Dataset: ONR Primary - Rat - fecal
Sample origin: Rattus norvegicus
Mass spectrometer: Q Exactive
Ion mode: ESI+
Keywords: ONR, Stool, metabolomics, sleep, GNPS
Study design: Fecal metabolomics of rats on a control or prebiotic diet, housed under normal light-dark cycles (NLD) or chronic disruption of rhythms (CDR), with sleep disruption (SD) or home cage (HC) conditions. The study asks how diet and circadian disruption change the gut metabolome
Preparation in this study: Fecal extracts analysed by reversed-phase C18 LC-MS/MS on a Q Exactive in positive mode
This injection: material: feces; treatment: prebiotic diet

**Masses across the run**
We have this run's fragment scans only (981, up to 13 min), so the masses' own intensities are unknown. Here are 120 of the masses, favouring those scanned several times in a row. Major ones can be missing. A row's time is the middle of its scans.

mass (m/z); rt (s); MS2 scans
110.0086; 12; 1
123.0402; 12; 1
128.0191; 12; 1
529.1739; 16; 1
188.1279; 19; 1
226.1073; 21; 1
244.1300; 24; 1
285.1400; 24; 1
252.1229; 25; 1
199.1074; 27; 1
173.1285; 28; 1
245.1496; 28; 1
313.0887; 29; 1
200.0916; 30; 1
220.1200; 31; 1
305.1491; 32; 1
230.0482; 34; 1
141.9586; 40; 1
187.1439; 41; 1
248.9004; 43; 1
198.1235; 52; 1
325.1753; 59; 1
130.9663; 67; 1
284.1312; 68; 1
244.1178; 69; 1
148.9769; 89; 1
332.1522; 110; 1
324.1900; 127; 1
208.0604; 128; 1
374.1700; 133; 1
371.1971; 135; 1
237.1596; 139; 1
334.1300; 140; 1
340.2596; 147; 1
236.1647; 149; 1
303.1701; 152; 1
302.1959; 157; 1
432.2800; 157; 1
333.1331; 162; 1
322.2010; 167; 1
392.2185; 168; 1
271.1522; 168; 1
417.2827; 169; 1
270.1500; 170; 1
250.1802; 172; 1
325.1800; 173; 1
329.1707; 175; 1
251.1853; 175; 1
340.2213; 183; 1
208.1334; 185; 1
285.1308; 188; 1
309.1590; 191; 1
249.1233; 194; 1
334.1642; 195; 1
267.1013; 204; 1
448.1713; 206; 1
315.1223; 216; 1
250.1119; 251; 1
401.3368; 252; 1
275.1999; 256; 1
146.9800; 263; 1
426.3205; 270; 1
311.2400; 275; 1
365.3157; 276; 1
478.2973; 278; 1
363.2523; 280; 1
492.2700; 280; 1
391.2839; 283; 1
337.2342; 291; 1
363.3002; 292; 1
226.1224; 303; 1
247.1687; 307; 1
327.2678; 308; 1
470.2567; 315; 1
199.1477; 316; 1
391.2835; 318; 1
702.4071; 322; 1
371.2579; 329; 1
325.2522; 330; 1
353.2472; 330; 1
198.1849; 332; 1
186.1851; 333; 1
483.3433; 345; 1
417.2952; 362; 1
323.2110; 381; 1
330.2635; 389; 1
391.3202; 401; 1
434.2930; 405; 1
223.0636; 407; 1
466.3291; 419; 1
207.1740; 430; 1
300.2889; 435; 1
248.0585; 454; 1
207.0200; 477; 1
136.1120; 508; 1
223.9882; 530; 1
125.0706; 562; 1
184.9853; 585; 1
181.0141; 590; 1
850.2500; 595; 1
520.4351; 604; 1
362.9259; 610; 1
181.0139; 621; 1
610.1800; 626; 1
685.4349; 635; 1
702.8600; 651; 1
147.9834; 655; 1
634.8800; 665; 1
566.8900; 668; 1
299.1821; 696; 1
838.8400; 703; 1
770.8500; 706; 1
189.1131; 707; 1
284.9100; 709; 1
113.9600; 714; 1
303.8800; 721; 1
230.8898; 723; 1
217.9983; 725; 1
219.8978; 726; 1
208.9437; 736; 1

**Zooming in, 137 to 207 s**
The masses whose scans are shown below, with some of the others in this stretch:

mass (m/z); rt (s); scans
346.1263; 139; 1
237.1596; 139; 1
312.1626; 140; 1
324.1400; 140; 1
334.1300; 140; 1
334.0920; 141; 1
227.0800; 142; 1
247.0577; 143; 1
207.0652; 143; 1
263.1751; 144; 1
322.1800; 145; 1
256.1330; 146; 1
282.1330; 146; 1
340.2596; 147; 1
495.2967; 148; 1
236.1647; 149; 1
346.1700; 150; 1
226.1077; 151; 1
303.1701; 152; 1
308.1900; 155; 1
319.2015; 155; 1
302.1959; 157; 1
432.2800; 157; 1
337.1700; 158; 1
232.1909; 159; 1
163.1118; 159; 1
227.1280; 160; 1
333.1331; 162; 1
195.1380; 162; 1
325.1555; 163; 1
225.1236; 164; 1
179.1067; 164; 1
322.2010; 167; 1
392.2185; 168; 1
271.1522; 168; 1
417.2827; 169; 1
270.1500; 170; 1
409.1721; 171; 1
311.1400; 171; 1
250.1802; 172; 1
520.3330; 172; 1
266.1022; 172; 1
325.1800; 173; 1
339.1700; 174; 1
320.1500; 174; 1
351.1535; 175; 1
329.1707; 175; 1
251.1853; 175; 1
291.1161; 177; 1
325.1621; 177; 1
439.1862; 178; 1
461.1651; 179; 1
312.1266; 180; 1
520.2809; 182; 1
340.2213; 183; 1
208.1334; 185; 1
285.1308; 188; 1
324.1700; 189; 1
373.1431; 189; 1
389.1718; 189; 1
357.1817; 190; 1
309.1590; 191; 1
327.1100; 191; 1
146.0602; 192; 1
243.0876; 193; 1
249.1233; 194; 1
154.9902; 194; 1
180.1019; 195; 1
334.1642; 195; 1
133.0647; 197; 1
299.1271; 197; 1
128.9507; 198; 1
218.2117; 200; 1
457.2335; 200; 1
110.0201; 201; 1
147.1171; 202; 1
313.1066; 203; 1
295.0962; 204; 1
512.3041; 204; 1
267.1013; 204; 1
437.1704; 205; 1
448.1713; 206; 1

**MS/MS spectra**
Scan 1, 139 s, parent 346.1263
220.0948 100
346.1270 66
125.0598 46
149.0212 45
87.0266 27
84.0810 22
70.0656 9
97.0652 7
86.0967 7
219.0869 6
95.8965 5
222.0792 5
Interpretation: Best ion formula, uncertain: C16H21NNaO6+. Confidence 0.69.
Peak assignments:
  70.0656 C4H8N+
  84.0810 C5H10N+
  86.0967 C5H12N+
  97.0652 C6H9O+
  125.0598 C7H9O2+
  149.0212 C6H6NaO3+ loss of C10H15NO3
  219.0869 C9H15O6+ loss of C7H6NNa
  220.0948 C10H15NNaO3+ loss of C6H6O3
  346.1270 C16H21NNaO6+ (precursor)

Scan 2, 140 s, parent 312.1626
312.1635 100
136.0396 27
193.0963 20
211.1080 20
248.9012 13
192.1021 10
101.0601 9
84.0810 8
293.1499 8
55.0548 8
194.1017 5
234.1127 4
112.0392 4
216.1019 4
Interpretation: By mass alone: 112.0392 C5H6NO2+, 101.0601 C5H9O2+, 84.0810 C5H10N+, 55.0548 C4H7+. Possible markers: 84.0810 (lysine or pipecolate immonium).

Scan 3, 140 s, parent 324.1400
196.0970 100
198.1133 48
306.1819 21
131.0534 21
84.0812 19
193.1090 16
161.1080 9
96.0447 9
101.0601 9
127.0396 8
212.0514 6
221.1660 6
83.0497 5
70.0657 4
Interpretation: By mass alone: 127.0396 C6H7O3+, 101.0601 C5H9O2+, 96.0447 C5H6NO+, 84.0812 C5H10N+, 83.0497 C5H7O+. Possible markers: 84.0812 (lysine or pipecolate immonium).

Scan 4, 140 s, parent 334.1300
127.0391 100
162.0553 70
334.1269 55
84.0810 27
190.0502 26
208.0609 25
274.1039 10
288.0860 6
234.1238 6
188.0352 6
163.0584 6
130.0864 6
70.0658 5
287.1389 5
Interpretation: By mass alone: 84.0810 C5H10N+. Possible markers: 84.0810 (lysine or pipecolate immonium). Candidate ion formulas, none certain: C17H20NO6+, score 0.23.

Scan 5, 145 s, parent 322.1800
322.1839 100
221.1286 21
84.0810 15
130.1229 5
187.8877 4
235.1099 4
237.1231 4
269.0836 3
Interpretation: By mass alone: 84.0810 C5H10N+. Possible markers: 84.0810 (lysine or pipecolate immonium). Candidate ion formulas, none certain: C13H28N3O4S+, score 0.22.

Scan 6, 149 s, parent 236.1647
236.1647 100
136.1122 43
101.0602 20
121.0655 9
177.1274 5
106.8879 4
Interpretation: C14H22NO2+; most likely C14H21NO2 as [M+H]+. No structure assigned. Confidence 0.89.
Peak assignments:
  101.0602 C5H9O2+ loss of C9H13N
  121.0655 C8H9O+ loss of C6H13NO
  136.1122 C9H14N+ loss of C5H8O2
  177.1274 C12H17O+ loss of C2H5NO
  236.1647 C14H22NO2+ (precursor)

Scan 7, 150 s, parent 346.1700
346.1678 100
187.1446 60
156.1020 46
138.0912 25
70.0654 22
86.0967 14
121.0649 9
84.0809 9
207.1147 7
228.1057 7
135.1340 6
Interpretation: By mass alone: 86.0967 C5H12N+, 84.0809 C5H10N+, 70.0654 C4H8N+. Possible markers: 86.0967 (leucine or isoleucine immonium), 84.0809 (lysine or pipecolate immonium), 70.0654 (proline immonium).

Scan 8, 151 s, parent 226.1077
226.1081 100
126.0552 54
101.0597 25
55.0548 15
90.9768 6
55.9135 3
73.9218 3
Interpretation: Best ion formula, uncertain: C11H16NO4+. Confidence 0.63.
Peak assignments:
  55.0548 C4H7+ loss of C7H9NO4
  101.0597 C5H9O2+ loss of C6H7NO2
  126.0552 C6H8NO2+ loss of C5H8O2
  226.1081 C11H16NO4+ (precursor)
Possible structures for C11H15NO4 [M+H]+ (probability):
  5-(3-hydroxy-2-methyl-4-oxo-1-pyridinyl)pentanoic acid, Cc1c(O)c(=O)ccn1CCCCC(=O)O, p=35%
  something else, p=65%

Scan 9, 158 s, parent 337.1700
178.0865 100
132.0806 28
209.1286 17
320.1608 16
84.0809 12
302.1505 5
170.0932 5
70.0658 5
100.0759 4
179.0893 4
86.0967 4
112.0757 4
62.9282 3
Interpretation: By mass alone: 132.0806 C9H10N+, 84.0809 C5H10N+.

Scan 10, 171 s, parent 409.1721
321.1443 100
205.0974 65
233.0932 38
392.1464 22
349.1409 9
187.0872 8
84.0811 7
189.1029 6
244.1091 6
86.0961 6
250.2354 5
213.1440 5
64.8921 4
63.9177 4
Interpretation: Precursor loses NH3 to 392.1464. Candidate ion formulas, none certain: C18H25N4O7+, score 0.55; C21H26N2NaO5+, score 0.39. Under C18H25N4O7+: fragments: 392.1464 C18H22N3O7+, 349.1409 C17H21N2O6+, 321.1443 C16H21N2O5+, 244.1091 C13H14N3O2+, 233.0932 C12H13N2O3+, 205.0974 C11H13N2O2+, 189.1029 C11H13N2O+, 187.0872 C11H11N2O+, 86.0961 C5H12N+, 84.0811 C5H10N+.

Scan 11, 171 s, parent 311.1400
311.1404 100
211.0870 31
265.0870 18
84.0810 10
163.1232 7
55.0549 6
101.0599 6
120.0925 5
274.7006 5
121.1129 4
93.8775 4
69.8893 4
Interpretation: By mass alone: 163.1232 C10H15N2+, 84.0810 C5H10N+, 55.0549 C4H7+. Possible markers: 84.0810 (lysine or pipecolate immonium). Candidate ion formulas, none certain: C18H19N2O3+, score 0.29.

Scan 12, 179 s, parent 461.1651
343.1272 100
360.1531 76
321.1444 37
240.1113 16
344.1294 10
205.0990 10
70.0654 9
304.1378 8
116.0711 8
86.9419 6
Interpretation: Best ion formula, uncertain: C24H26N2NaO6+. Another ion of the same compound would help confirm this. Confidence 0.72.
Peak assignments:
  70.0654 C4H8N+
  116.0711 C5H10NO2+

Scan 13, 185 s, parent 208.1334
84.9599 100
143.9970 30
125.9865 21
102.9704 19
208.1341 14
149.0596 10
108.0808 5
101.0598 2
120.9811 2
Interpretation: Best ion formula, uncertain: C12H18NO2+. Some main peaks are unassigned, so the spectrum may be mixed.

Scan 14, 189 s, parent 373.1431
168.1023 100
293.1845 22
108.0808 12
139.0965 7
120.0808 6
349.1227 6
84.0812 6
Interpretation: By mass alone: 120.0808 C8H10N+, 108.0808 C7H10N+, 84.0812 C5H10N+. Candidate ion formulas, none certain: C16H25N2O6S+, score 0.23.

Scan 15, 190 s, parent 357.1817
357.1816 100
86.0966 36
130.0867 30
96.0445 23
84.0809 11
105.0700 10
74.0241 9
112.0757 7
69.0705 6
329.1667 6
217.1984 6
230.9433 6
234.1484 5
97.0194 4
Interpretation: By mass alone: 130.0867 C6H12NO2+, 105.0700 C8H9+, 86.0966 C5H12N+, 84.0809 C5H10N+, 74.0241 C2H4NO2+, 69.0705 C5H9+. Possible markers: 86.0966 (leucine or isoleucine immonium), 84.0809 (lysine or pipecolate immonium). Candidate ion formulas, none certain: C20H25N2O4+, score 0.47.

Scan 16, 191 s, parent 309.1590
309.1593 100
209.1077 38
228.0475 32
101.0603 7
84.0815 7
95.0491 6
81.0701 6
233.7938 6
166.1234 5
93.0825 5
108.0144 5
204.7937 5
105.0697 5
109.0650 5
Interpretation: By mass alone: 166.1234 C10H16NO+, 105.0697 C8H9+, 101.0603 C5H9O2+, 84.0815 C5H10N+, 81.0701 C6H9+. Possible markers: 84.0815 (lysine or pipecolate immonium).

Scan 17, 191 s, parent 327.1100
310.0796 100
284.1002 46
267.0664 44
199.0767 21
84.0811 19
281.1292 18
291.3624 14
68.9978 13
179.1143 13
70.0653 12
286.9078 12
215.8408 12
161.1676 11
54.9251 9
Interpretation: By mass alone: 84.0811 C5H10N+, 70.0653 C4H8N+. Possible markers: 84.0811 (lysine or pipecolate immonium).

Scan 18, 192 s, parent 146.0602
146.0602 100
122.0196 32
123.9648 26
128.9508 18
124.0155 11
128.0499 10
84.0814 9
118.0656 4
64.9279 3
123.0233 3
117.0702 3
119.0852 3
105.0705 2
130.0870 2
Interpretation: Ion formula C9H8NO+; adduct and structure open. This scan alone may not settle the call.

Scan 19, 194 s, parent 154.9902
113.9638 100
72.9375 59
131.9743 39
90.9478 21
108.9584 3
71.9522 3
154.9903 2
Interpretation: Reads as inorganic or metal-containing ion. Confidence 0.80.

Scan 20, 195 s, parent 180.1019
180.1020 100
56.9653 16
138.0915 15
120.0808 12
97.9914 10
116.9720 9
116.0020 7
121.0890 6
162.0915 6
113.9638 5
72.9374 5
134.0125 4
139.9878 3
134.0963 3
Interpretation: Ion formula C10H14NO2+; adduct and structure open.

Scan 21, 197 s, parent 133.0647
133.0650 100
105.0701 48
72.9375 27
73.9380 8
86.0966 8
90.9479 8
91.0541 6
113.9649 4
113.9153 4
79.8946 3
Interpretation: Precursor loses CO to 105.0701, C2H2O to 91.0541. By mass alone: 105.0701 C8H9+, 91.0541 C7H7+, 86.0966 C5H12N+. Possible markers: 86.0966 (leucine or isoleucine immonium).

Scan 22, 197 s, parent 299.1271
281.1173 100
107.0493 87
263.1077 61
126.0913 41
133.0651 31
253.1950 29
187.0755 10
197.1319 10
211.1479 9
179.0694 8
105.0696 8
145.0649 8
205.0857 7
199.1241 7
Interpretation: [M+H]+ of C18H18O4; a weak lead is Enterolactone, O=C1OCC(Cc2cccc(O)c2)C1Cc1cccc(O)c1 or something close to it. Confidence 0.62.
Peak assignments:
  105.0696 C8H9+ loss of C10H10O4
  107.0493 C7H7O+ loss of C11H12O3
  133.0651 C9H9O+ loss of C9H10O3
  145.0649 C10H9O+ loss of C8H10O3
  179.0694 C10H11O3+ loss of C8H8O
  187.0755 C12H11O2+ loss of C6H8O2
  197.1319 C15H17+ loss of C3H2O4
  205.0857 C12H13O3+ loss of C6H6O
  211.1479 C16H19+ loss of C2O4
  263.1077 C18H15O2+ loss of 2 H2O
  281.1173 C18H17O3+ loss of H2O
Possible structures for C18H18O4 [M+H]+ (probability):
  Enterolactone, O=C1OCC(Cc2cccc(O)c2)C1Cc1cccc(O)c1, p=29%
  4,5-bis[(3-hydroxyphenyl)methyl]oxolan-3-one, O=C1COC(Cc2cccc(O)c2)C1Cc1cccc(O)c1, p=3%
  something else, p=68%

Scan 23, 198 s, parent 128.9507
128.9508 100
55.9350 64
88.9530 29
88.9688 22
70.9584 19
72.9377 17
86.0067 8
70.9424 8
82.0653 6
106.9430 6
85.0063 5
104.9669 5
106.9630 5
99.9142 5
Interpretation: Reads as inorganic or metal-containing ion. Confidence 0.80.

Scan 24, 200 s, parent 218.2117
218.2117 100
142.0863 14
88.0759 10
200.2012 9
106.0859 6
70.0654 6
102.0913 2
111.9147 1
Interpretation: Ion formula C12H28NO2+; adduct and structure open. Confidence 1.00.
Peak assignments:
  200.2012 C12H26NO+ loss of H2O
  218.2117 C12H28NO2+ (precursor)

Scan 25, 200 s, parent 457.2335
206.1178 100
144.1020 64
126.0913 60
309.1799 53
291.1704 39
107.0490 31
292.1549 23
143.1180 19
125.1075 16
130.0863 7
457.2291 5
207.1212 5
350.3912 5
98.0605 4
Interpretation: Best ion formula, uncertain: C25H33N2O6+. Confidence 0.50.
Peak assignments:
  98.0605 C5H8NO+
  107.0490 C7H7O+
  125.1075 C7H13N2+
  126.0913 C7H12NO+
  130.0863 C6H12NO2+
  143.1180 C7H15N2O+
  144.1020 C7H14NO2+
  206.1178 C12H16NO2+
  291.1704 C16H23N2O3+ loss of C9H10O3
  292.1549 C16H22NO4+ loss of C9H11NO2
  309.1799 C16H25N2O4+ loss of C9H8O2
  457.2291 C25H33N2O6+ (precursor)
Possible structures for C25H32N2O6 [M+H]+ (probability):
  O=C(O)CCCN(CCCNC(=O)CCc1ccc(O)cc1)C(=O)CCc1ccc(O)cc1 (in silico), p=12%
  something else, p=88%

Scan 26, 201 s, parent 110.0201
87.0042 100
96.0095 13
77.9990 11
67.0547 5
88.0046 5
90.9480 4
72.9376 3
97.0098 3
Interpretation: Reads as inorganic or metal-containing ion. This scan alone may not settle the call. Confidence 0.90.

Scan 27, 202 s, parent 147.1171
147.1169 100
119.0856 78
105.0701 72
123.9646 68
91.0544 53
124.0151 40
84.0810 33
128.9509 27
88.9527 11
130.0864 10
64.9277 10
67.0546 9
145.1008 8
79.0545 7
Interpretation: Precursor loses C2H4 to 119.0856, C3H6 to 105.0701, C4H8 to 91.0544. By mass alone: 145.1008 C11H13+, 119.0856 C9H11+, 105.0701 C8H9+, 91.0544 C7H7+, 79.0545 C6H7+, 67.0546 C5H7+. Possible markers: 91.0544 (benzyl or tropylium).

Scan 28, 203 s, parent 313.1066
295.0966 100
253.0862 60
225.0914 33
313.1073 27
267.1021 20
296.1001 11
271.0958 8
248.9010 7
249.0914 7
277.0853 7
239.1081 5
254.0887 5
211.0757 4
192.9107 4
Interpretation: C18H17O5+; most likely C18H16O5 as [M+H]+. No structure assigned. Confidence 0.90.
Peak assignments:
  211.0757 C14H11O2+ loss of C4H6O3
  225.0914 C15H13O2+ loss of C3H4O3
  239.1081 C16H15O2+ loss of C2H2O3
  249.0914 C17H13O2+ loss of CH2O2 + H2O
  253.0862 C16H13O3+ loss of C2H4O2
  267.1021 C17H15O3+ loss of CH2O2
  271.0958 C16H15O4+ loss of C2H2O
  277.0853 C18H13O3+ loss of 2 H2O
  295.0966 C18H15O4+ loss of H2O
  313.1073 C18H17O5+ (precursor)

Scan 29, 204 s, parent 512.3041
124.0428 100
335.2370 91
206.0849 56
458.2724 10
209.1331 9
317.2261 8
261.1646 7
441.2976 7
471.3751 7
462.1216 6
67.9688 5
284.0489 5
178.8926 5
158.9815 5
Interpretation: C27H46NO6S+; most likely C27H45NO6S as [M+H]+. No structure assigned. Confidence 0.86. Class: Steroids and steroid derivatives.
Peak assignments:
  124.0428 C3H10NO2S+
  206.0849 C8H16NO3S+
  209.1331 C16H17+
  261.1646 C20H21+
  317.2261 C24H29+
  335.2370 C24H31O+
  458.2724 C27H40NO3S+ loss of 3 H2O
Possible structures for C27H45NO6S [M+H]+ (probability):
  CC(CCC(=O)NCCS(C)(=O)=O)C1CCC2C3C(=O)CC4CC(O)CCC4(C)C3CC(O)C12C (in silico), p=18%
  something else, p=82%

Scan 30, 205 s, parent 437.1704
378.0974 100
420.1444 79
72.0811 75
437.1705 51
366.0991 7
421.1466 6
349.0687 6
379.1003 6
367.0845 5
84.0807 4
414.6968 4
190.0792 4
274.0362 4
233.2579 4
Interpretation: Best ion formula, uncertain: C24H25N2O6+. Confidence 0.82.
Peak assignments:
  72.0811 C4H10N+
  84.0807 C5H10N+
  349.0687 C20H13O6+ loss of C4H12N2
  366.0991 C20H16NO6+ loss of C4H9N
  378.0974 C21H16NO6+ loss of C3H9N
  420.1444 C24H22NO6+ loss of NH3
  437.1705 C24H25N2O6+ (precursor)

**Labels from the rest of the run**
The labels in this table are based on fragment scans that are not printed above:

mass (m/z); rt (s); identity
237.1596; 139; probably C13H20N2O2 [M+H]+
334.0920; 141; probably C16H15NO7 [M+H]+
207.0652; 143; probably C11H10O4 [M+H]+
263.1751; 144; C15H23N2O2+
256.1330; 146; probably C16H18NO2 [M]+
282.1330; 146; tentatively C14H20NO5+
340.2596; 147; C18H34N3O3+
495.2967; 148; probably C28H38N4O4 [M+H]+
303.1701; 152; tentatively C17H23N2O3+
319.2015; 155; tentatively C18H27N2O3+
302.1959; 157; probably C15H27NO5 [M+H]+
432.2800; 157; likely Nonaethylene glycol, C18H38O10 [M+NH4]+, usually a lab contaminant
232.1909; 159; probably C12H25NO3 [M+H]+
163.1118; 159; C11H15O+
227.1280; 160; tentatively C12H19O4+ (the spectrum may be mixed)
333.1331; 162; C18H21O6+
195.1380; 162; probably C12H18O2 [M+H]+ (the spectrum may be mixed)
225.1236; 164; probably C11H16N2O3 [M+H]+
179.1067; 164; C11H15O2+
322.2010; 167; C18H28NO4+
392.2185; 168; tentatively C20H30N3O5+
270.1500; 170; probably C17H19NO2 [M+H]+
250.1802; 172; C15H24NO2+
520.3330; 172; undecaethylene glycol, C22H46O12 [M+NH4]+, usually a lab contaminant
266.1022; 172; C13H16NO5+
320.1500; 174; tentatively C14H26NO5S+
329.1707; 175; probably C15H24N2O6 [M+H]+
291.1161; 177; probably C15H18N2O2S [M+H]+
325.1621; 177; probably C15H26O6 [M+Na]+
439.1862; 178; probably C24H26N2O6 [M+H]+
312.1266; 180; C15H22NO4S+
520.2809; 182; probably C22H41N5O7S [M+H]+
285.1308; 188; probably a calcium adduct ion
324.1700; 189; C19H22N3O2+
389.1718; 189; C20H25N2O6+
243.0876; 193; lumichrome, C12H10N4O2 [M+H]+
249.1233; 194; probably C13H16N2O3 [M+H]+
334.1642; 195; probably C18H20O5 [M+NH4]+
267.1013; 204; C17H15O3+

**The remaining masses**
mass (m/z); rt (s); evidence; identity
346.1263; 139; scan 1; tentatively C16H21NNaO6+
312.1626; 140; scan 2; unknown
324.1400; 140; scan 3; unknown
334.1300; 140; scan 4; unknown
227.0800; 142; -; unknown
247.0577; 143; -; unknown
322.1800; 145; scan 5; unknown
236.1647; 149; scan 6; probably C14H21NO2 [M+H]+
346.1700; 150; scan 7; unknown
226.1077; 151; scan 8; tentatively C11H16NO4+
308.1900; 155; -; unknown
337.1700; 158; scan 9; unknown
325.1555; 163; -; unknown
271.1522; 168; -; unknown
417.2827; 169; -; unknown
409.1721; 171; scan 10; unknown
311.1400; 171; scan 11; unknown
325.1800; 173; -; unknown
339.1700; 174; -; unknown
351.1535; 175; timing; probably [M+Na]+ of the molecule that gives 329.1707 (C15H24N2O6)
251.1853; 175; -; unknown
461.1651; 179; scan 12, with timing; probably [M+Na]+ of the molecule that gives 439.1862 (C24H26N2O6)
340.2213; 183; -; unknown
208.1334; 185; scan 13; tentatively C12H18NO2+ (the spectrum may be mixed)
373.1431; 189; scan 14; unknown
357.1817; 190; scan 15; unknown
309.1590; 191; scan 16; unknown
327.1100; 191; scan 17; unknown
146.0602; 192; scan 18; probably C9H8NO+
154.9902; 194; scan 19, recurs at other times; probably an inorganic or metal-containing ion (perhaps background, or a peak's tail)
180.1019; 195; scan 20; probably C10H14NO2+
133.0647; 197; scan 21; unknown
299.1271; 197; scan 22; tentatively Enterolactone or an isomer, C18H18O4 [M+H]+
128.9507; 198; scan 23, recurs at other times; probably an inorganic or metal-containing ion (perhaps background, or a peak's tail)
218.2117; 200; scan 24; C12H28NO2+
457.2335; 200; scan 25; tentatively C25H33N2O6+
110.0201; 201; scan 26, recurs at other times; probably an inorganic or metal-containing ion (perhaps background, or a peak's tail)
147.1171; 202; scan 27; unknown
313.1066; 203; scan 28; probably C18H16O5 [M+H]+
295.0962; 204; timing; probably [M+H-H2O]+ of the molecule that gives 313.1066 (C18H16O5)
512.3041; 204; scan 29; probably C27H45NO6S [M+H]+
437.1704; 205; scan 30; tentatively C24H25N2O6+
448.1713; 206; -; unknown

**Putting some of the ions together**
- At 175 s, 2 masses probably come from one molecule, C15H24N2O6: 329.1707 [M+H]+ and 351.1535 [M+Na]+.
- At 178 s, 2 masses probably come from one molecule, C24H26N2O6: 439.1862 [M+H]+ and 461.1651 [M+Na]+.
- At 203 s, 2 masses probably come from one molecule, C18H16O5: 313.1066 [M+H]+ and 295.0962 [M+H-H2O]+.